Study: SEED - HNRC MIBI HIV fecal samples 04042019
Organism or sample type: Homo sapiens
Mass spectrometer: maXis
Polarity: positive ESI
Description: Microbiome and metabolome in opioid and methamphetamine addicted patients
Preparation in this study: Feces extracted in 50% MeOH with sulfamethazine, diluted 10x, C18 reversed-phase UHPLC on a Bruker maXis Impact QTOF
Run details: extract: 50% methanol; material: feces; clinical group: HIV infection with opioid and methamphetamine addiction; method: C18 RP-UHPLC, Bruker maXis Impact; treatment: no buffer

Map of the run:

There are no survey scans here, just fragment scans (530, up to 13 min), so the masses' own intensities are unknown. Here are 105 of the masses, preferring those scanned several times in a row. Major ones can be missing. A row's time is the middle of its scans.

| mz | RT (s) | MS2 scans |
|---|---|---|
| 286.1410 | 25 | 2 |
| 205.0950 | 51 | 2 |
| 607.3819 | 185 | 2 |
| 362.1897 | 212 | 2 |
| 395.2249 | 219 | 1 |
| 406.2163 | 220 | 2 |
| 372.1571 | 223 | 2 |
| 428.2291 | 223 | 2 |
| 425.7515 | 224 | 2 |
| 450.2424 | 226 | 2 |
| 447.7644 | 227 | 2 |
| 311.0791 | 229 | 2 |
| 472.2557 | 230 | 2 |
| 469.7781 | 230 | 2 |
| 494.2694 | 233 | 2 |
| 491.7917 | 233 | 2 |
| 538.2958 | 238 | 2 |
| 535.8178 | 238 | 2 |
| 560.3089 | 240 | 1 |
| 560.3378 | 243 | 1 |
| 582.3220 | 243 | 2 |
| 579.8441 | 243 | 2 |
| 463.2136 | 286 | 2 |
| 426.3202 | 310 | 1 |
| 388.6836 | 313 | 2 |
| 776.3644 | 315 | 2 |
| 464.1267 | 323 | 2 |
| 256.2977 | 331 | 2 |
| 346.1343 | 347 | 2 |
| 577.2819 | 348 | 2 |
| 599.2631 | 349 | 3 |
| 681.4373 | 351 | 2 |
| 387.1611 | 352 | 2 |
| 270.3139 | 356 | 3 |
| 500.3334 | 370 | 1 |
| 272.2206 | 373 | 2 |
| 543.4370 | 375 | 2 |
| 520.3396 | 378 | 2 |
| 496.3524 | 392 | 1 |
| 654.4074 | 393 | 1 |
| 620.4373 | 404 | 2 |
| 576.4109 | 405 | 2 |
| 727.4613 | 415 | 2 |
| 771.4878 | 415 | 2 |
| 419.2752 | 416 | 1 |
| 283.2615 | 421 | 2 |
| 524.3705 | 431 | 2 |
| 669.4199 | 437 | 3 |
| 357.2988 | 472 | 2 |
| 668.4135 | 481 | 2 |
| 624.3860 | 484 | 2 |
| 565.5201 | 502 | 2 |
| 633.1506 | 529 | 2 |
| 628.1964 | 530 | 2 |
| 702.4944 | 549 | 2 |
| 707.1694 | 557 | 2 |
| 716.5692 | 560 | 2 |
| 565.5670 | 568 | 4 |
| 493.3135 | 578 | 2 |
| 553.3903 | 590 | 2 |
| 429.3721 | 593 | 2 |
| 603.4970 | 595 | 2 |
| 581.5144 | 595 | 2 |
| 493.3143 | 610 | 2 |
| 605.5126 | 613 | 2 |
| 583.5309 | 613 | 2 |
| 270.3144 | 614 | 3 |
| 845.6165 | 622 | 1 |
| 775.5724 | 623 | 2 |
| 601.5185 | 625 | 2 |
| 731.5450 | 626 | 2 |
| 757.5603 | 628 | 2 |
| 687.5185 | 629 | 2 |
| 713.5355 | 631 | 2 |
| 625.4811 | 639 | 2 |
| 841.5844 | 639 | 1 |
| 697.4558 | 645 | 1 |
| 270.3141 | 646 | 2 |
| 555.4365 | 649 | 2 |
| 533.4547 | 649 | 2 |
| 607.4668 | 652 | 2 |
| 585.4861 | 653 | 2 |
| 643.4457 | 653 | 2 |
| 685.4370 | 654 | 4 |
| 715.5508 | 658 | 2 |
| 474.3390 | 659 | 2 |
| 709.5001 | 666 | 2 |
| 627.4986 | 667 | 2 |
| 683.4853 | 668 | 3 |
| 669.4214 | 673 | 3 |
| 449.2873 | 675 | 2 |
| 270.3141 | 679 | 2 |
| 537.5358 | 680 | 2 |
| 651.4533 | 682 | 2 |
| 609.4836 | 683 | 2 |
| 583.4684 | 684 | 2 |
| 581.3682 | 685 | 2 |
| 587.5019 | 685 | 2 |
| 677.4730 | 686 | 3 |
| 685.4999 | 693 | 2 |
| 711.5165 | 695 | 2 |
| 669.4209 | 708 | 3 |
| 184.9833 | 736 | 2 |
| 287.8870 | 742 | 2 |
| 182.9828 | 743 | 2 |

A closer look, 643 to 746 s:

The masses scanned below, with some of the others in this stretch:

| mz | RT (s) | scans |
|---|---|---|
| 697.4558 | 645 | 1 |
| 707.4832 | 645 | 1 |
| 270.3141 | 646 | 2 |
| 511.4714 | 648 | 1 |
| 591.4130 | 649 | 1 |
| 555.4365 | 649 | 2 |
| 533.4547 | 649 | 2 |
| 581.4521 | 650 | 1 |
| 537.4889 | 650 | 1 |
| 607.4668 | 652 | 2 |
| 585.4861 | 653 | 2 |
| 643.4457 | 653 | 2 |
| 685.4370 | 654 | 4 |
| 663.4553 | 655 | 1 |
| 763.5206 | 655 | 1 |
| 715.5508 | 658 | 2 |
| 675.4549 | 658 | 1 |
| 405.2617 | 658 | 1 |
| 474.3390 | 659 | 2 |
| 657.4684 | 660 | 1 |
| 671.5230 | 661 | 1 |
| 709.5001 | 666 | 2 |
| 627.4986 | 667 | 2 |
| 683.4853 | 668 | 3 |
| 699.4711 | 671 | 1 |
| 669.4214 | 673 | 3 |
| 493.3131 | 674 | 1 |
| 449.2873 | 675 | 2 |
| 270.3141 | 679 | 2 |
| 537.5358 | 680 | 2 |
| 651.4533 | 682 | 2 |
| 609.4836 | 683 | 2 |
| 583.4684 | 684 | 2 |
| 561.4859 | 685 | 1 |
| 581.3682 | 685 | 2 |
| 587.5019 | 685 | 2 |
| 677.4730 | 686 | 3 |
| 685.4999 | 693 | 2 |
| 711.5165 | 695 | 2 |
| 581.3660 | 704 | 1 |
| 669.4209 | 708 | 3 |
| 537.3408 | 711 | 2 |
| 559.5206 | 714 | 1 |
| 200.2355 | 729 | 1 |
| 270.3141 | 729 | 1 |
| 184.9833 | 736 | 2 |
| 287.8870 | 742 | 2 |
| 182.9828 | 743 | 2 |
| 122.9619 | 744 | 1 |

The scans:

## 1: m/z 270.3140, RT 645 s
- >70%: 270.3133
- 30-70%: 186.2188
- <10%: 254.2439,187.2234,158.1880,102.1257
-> Best ion formula, uncertain: C18H40N+. (p = 0.80)

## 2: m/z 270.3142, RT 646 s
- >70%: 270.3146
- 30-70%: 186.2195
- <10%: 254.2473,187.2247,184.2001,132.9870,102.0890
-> Composition C18H40N+; not identified further. (p = 0.98) Likely class: Organonitrogen compounds. A better scan would help confirm this.

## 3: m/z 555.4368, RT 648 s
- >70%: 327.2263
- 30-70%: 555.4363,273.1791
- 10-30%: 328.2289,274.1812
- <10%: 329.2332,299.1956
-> Best ion formula, uncertain: C34H60NaO4+. This ion alone may not settle the call. (p = 0.71)

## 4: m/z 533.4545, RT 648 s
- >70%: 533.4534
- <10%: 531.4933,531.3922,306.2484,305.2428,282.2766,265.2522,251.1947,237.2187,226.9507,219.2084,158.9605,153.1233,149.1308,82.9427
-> Best ion formula, uncertain: C34H61O4+. A better scan would help confirm this.

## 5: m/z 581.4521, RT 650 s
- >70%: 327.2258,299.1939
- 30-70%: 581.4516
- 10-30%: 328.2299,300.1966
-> Ion C36H62NaO4+, likely [M+Na]+ of C36H62O4; structure open. (p = 0.74).
Candidates for C36H62O4 [M+Na]+, with the chance of each: CCCCCC=CCC=CCC=CCC=CCCCC(=O)OC(CCCCCCCCCCCCC)CC(=O)O: 0.08; CCCCCC=CCC=CCC=CCC=CCCCC(=O)OC(CCCCCCCCCCCCCC)C(=O)O: 0.07; CCCCCC=CCC=CCC=CCC=CCCCC(=O)OC(CCCCCCCC)CCCCCCC(=O)O: 0.06; CCCCCC=CCC=CCC=CCC=CCCCC(=O)OC(CCCCCCCCC)CCCCCC(=O)O: 0.05; CCCCCC=CCC=CCC=CCC=CCCCC(=O)OC(CCCCC)CCCCCCCCCC(=O)O: 0.05; something else: 0.69

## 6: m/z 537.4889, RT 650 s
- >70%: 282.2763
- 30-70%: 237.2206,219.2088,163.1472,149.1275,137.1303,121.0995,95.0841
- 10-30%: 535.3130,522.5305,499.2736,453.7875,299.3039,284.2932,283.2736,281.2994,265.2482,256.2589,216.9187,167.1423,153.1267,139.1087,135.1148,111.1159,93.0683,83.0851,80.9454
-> Best ion formula, uncertain: C34H65O4+. (p = 0.76) Likely class: Fatty Acyls.

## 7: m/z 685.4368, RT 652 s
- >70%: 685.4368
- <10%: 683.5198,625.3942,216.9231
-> Composition C42H63NaO4P+; not identified further. This ion alone may not settle the call.

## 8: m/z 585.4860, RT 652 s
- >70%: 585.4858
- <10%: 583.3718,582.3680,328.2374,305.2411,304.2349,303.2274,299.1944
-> Composition C36H66NaO4+; not identified further. (p = 0.94) Likely class: Fatty Acyls.

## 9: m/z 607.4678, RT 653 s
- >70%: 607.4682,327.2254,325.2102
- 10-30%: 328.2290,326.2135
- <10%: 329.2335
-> Ion C38H64NaO4+, likely [M+Na]+ of C38H64O4; structure open. A better scan would help confirm this. (p = 0.84).
Candidates for C38H64O4 [M+Na]+, with the chance of each: CCCCCC=CCC=CCC=CCC=CCCCC(=O)OC(CC=CCCCCCCCC(=O)O)CCCCCC: 0.19; CCC=CCC=CCC=CCC=CCC=CCCCC(=O)OC(CCCCCCCCC)CCCCCCCC(=O)O: 0.06; CCC=CCC=CCC=CCC=CCC=CCCCC(=O)OC(CCCCCCCC)CCCCCCCCC(=O)O: 0.04; CCC=CCC=CCC=CCC=CCC=CCCCC(=O)OC(CCCCCCC)CCCCCCCCCC(=O)O: 0.04; something else: 0.67

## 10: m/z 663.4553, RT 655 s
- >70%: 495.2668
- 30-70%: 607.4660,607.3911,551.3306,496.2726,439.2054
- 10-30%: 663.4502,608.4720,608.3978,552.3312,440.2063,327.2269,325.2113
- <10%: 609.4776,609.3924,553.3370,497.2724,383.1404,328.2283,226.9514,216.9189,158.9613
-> Losses from the precursor: C4H8 to 607.3911. Composition C42H64O4P+; not identified further. A better scan would help confirm this.

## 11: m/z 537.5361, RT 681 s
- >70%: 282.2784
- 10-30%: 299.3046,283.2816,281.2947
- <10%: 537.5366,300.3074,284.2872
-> Tentatively N-[2-(hexadecanoylamino)ethyl]hexadecanamide, CCCCCCCCCCCCCCCC(=O)NCCNC(=O)CCCCCCCCCCCCCCC or a related isomer (C34H68N2O2, [M+H]+). (p = 0.68) Likely class: Fatty Acyls.

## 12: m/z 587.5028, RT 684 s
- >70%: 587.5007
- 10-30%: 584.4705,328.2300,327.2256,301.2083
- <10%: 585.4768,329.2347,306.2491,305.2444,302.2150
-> Best ion formula, uncertain: C36H68NaO4+.

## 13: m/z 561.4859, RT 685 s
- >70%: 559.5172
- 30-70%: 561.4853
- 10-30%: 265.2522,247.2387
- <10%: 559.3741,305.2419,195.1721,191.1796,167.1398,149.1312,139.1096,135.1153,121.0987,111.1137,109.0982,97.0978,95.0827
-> Best ion formula, uncertain: C34H66NaO4+. This ion alone may not settle the call. Some main peaks are unassigned, so the spectrum may be mixed.

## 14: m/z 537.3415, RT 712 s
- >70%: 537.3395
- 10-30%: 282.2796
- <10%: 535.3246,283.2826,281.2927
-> Best ion formula, uncertain: C30H49O8+. A better scan would help confirm this.

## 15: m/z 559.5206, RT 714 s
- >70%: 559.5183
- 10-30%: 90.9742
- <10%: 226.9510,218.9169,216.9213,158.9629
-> Likely inorganic or metal-containing ion. (p = 0.80)

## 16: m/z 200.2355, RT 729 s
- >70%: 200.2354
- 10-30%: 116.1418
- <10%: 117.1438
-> Composition C13H30N+; not identified further. (p = 1.00) Likely class: Organonitrogen compounds.

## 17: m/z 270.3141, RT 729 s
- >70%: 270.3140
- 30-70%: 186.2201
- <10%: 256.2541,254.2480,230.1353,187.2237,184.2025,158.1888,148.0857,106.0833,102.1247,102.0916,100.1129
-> Composition C18H40N+; not identified further. (p = 0.98) Likely class: Organonitrogen compounds. A better scan would help confirm this.

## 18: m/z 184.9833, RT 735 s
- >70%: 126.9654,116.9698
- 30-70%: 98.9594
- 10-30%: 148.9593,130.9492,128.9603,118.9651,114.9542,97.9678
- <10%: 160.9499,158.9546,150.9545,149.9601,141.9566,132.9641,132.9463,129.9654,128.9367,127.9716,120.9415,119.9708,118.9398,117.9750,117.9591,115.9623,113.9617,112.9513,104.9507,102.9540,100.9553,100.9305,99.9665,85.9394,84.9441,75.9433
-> Likely inorganic or metal-containing ion. (p = 0.80)

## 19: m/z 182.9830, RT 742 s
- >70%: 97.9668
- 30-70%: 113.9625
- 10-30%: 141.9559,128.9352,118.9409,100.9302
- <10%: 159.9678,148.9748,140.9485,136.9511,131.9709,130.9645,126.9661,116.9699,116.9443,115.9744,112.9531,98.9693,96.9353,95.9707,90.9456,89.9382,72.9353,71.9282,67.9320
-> Likely inorganic or metal-containing ion. (p = 0.80)

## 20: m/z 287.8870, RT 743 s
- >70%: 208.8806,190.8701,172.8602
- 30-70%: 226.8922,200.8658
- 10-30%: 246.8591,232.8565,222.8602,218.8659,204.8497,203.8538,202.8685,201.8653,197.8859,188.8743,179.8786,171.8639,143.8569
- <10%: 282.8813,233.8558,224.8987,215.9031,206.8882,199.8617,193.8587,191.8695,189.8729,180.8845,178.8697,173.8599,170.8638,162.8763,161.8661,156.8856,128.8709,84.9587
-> Likely inorganic or metal-containing ion. (p = 0.80)

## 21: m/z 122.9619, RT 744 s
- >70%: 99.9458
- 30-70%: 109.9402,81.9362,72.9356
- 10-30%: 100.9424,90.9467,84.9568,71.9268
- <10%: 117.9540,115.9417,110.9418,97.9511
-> Likely inorganic or metal-containing ion. (p = 0.80)

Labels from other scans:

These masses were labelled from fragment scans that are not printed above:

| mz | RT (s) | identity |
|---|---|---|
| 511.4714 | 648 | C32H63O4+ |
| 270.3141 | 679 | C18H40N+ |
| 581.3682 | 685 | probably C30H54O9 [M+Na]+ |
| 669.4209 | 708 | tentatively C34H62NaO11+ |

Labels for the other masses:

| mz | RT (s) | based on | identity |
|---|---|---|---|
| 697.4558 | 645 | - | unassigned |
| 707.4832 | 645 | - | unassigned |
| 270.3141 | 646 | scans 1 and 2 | tentatively C18H40N+ |
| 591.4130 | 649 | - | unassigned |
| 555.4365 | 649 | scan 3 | tentatively C34H60NaO4+ |
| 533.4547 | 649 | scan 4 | tentatively C34H61O4+ |
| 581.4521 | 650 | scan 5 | probably C36H62O4 [M+Na]+ |
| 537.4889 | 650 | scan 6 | tentatively C34H65O4+ |
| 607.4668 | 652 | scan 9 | probably C38H64O4 [M+Na]+ |
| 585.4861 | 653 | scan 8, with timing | C36H66NaO4+, though it may just be [M+H]+ of the molecule that gives 607.4668 (C38H64O4) |
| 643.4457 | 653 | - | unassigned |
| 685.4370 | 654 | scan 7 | probably C42H63NaO4P+ |
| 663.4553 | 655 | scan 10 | probably C42H64O4P+ |
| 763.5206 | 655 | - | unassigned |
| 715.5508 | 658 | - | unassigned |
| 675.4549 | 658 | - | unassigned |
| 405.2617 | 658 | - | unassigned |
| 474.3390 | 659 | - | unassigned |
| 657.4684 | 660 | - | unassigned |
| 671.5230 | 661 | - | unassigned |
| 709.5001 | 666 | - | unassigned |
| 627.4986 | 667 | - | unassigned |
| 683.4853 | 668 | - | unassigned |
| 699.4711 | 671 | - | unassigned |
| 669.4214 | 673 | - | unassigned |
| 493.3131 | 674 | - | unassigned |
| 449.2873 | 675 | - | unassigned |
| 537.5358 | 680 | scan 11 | tentatively N-[2-(hexadecanoylamino)ethyl]hexadecanamide or an isomer, C34H68N2O2 [M+H]+, usually a lab contaminant |
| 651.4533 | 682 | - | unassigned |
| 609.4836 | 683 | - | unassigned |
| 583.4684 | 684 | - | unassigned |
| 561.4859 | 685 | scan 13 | tentatively C34H66NaO4+ (the spectrum may be mixed) |
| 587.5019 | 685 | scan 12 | tentatively C36H68NaO4+ |
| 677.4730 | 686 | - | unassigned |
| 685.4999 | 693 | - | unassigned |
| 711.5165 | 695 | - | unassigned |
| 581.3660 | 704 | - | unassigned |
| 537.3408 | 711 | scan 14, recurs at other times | tentatively C30H49O8+ (perhaps background, or a peak's tail) |
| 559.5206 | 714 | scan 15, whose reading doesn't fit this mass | unassigned |
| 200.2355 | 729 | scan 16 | C13H30N+ |
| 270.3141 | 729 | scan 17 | probably C18H40N+ |
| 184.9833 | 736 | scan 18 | probably an inorganic or metal-containing ion |
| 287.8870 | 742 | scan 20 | probably an inorganic or metal-containing ion |
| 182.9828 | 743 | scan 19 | probably an inorganic or metal-containing ion |
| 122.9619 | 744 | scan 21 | probably an inorganic or metal-containing ion |